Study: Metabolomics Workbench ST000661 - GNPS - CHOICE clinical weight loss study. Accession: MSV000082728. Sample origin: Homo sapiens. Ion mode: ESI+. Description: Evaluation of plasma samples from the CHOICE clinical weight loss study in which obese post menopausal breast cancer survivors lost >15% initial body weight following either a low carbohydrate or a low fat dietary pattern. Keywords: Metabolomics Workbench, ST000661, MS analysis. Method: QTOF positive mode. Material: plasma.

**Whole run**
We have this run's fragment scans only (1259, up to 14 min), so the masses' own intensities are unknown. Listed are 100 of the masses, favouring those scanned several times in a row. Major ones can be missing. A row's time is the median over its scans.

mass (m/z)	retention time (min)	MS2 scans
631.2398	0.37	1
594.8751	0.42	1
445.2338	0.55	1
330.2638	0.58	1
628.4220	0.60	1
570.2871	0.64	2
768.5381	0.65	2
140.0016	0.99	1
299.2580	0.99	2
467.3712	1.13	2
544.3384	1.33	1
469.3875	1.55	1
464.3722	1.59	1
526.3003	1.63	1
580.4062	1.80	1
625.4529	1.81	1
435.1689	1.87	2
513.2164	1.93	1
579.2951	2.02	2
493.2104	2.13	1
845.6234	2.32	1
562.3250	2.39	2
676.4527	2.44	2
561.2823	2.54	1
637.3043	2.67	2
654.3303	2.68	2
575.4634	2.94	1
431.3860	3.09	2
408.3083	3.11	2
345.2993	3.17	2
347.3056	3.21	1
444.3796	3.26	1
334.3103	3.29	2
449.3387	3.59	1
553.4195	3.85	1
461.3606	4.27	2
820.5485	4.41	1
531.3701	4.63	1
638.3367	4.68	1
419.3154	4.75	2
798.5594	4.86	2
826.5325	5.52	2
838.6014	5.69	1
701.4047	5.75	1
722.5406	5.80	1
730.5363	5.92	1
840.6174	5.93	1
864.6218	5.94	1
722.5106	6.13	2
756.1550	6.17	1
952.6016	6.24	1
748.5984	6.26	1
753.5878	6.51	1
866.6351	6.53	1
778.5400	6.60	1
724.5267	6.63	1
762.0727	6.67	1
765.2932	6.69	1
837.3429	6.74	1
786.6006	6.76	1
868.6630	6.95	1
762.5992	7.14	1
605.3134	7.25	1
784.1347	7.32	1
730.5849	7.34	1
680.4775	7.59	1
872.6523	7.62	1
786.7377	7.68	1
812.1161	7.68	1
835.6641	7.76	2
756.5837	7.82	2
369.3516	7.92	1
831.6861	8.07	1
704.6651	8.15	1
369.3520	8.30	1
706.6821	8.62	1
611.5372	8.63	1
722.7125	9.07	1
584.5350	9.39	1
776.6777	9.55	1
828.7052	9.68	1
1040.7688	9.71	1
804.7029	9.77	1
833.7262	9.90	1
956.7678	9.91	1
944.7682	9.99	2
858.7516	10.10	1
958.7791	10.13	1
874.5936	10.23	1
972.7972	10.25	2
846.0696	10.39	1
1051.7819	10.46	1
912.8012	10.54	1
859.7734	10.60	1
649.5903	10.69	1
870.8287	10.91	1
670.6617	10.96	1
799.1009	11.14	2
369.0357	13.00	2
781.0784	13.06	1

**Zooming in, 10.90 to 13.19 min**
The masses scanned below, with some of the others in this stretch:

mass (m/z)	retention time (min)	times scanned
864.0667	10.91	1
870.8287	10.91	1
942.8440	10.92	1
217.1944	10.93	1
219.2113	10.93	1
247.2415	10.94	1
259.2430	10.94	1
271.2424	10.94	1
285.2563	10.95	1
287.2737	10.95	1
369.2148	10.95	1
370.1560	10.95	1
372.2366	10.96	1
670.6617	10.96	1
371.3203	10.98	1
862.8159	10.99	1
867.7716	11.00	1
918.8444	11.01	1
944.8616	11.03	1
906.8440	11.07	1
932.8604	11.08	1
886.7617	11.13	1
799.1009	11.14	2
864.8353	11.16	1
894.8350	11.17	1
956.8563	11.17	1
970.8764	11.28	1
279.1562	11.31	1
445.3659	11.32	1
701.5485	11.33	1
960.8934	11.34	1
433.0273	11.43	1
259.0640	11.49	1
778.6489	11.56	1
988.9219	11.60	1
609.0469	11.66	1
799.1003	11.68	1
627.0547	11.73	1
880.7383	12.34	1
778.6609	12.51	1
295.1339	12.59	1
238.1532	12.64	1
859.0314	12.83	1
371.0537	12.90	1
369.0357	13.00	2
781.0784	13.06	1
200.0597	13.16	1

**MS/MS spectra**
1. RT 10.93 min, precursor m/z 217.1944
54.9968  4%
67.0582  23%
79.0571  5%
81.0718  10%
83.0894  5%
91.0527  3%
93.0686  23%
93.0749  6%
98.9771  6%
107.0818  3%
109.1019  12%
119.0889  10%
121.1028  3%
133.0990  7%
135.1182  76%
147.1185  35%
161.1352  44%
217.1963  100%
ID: Best ion formula, uncertain: C16H25+. A better scan would help confirm this.

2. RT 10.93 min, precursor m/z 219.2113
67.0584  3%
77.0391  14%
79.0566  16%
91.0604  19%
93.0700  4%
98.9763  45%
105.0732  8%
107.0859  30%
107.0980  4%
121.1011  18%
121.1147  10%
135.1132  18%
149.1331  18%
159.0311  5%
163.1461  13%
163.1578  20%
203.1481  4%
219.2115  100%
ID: Best ion formula, uncertain: C16H27+. A better scan would help confirm this.

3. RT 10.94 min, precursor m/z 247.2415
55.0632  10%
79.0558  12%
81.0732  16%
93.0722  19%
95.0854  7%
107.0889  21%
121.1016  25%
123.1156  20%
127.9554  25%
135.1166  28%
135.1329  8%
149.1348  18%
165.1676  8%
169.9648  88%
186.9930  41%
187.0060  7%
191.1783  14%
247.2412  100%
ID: Best ion formula, uncertain: C18H31+. A better scan would help confirm this. Much of the strong signal is not assigned to this ion.

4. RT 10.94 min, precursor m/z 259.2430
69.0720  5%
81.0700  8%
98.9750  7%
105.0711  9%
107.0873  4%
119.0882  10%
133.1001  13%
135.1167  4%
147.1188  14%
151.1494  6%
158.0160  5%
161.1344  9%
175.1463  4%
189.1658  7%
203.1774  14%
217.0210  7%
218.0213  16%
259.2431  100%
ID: Best ion formula, uncertain: C19H31+. A better scan would help confirm this.

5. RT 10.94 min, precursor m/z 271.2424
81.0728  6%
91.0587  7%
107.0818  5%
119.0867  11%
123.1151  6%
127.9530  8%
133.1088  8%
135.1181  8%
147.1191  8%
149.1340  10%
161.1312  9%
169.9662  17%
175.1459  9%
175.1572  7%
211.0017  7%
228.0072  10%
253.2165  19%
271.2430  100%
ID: Best ion formula, uncertain: C20H31+. A better scan would help confirm this.

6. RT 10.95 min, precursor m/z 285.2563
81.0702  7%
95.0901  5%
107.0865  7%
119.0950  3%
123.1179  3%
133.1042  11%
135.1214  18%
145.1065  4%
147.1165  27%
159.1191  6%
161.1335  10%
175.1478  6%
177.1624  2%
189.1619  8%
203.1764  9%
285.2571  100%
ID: Best ion formula, uncertain: C21H33+. A better scan would help confirm this.

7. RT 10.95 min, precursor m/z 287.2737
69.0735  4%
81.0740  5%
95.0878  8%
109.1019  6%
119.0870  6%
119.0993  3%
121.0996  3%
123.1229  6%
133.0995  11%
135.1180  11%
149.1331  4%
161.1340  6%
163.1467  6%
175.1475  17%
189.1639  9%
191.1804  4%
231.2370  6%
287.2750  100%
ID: Best ion formula, uncertain: C21H35+. A better scan would help confirm this.

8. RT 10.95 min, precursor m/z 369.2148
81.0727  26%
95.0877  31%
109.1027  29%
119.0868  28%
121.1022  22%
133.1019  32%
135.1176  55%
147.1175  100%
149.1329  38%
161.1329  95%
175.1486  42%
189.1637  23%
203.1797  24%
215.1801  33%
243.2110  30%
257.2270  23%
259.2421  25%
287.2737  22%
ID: By mass alone: 161.1329 C12H17+, 149.1329 C11H17+, 147.1175 C11H15+, 135.1176 C10H15+, 133.1019 C10H13+, 121.1022 C9H13+.

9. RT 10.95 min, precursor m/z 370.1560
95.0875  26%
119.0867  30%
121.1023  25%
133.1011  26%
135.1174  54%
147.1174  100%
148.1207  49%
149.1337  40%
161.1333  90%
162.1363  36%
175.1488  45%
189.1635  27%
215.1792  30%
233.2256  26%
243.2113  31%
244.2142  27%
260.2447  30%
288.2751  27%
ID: By mass alone: 161.1333 C12H17+, 149.1337 C11H17+, 147.1174 C11H15+, 135.1174 C10H15+, 133.1011 C10H13+, 121.1023 C9H13+, 119.0867 C9H11+. Formula candidates: C20H21FN3O3+ 0.14.

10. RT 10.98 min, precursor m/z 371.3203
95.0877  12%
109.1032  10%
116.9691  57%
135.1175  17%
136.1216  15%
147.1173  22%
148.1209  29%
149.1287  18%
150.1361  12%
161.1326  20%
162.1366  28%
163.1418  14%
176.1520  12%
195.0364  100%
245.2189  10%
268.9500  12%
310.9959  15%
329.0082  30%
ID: By mass alone: 161.1326 C12H17+, 149.1287 C6H17N2O2+, 147.1173 C11H15+, 135.1175 C10H15+.

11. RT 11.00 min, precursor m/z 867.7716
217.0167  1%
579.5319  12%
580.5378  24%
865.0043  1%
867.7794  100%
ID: Composition C55H104NaO5+; not identified further. This ion alone may not settle the call.

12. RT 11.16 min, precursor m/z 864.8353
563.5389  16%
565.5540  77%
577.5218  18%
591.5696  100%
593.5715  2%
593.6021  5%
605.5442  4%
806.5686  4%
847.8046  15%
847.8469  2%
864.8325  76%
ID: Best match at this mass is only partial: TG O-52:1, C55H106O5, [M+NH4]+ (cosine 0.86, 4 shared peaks).

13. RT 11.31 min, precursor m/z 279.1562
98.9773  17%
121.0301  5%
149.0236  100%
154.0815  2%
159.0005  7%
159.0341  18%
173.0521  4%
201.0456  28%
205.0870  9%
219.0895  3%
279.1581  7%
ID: Reads as calcium adduct ion (CaC10H27N2O4+).

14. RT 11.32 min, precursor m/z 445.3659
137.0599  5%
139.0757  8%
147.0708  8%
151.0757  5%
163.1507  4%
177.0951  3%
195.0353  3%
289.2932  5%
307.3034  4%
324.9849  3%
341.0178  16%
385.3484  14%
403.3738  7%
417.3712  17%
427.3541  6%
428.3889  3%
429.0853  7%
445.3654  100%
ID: Best ion formula, uncertain: C29H49O3+.

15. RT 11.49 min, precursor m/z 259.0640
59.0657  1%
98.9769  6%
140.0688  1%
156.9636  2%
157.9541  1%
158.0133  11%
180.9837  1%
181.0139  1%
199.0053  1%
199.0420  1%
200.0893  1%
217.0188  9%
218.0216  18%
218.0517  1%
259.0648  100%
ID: Reads as iron adduct ion (FeC13H17NO+).

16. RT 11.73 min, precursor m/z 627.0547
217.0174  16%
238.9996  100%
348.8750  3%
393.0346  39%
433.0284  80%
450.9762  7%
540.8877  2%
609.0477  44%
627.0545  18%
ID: Losses from the precursor: H2O to 609.0477. Formula candidates: C16H24N2O22P+ 0.09.

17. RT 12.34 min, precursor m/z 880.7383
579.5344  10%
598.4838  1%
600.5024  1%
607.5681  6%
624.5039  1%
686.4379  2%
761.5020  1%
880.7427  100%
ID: Best ion formula, uncertain: C56H98NO6+.
Peak assignments: 579.5344 C37H71O4+ | 598.4838 C38H64NO4+ | 600.5024 C38H66NO4+ | 607.5681 C39H75O4+ | 880.7427 precursor

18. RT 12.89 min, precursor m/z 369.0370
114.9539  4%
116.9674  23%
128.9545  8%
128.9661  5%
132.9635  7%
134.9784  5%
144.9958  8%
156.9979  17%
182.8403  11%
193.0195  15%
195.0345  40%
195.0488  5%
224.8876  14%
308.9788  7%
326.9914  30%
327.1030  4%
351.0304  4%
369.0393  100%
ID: Losses from the precursor: C3H6 to 326.9914. Formula candidates: C15H14FN2O4S2+ 0.60. Top candidate: [M+H]+ of C15H13FN2O4S2. Assuming C15H14FN2O4S2+: fragments: 326.9914 C12H8FN2O4S2+, 308.9788 C12H6FN2O3S2+, 144.9958 C5H5O3S+, 128.9661 CH2FO4S+.

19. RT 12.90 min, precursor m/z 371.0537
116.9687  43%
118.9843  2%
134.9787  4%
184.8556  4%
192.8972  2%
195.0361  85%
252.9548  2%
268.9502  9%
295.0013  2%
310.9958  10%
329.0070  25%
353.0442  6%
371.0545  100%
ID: Reads as metal adduct ion.

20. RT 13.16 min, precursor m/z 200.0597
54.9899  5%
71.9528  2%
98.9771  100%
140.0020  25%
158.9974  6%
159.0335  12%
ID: Reads as calcium adduct ion (CaC7H14NO3+).

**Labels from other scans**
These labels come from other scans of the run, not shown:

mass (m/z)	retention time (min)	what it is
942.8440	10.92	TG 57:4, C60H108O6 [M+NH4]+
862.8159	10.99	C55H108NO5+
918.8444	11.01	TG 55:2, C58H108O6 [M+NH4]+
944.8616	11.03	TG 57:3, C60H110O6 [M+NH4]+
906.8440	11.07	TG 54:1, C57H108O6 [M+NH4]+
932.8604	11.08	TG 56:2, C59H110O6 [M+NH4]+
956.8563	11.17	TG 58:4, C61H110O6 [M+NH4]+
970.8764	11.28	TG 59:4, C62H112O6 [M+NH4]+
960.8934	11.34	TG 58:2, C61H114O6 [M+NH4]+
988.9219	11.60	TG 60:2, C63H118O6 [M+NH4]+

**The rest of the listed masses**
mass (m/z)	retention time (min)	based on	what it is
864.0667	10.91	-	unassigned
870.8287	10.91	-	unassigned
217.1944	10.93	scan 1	tentatively C16H25+
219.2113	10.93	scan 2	tentatively C16H27+
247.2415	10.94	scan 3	tentatively C18H31+ (the spectrum may be mixed)
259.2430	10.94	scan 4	tentatively C19H31+
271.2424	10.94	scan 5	tentatively C20H31+
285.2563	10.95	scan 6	tentatively C21H33+
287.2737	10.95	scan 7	tentatively C21H35+
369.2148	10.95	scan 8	unassigned
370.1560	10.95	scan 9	unassigned
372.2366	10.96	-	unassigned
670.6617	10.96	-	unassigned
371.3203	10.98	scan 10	unassigned
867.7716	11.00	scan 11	probably C55H104NaO5+
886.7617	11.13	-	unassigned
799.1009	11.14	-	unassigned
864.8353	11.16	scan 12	unassigned
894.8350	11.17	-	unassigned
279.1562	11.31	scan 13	probably a calcium adduct ion
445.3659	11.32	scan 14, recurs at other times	tentatively C29H49O3+ (perhaps background, or a peak's tail)
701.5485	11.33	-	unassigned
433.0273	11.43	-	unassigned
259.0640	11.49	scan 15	probably an iron adduct ion
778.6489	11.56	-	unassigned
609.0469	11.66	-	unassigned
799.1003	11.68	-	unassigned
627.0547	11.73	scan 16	unassigned
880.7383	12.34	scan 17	tentatively C56H98NO6+
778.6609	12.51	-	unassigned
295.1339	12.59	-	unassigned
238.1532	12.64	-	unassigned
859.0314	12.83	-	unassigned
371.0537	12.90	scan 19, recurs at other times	probably a metal adduct ion (perhaps background, or a peak's tail)
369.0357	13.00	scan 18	unassigned
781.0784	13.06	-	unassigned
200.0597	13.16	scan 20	probably a calcium adduct ion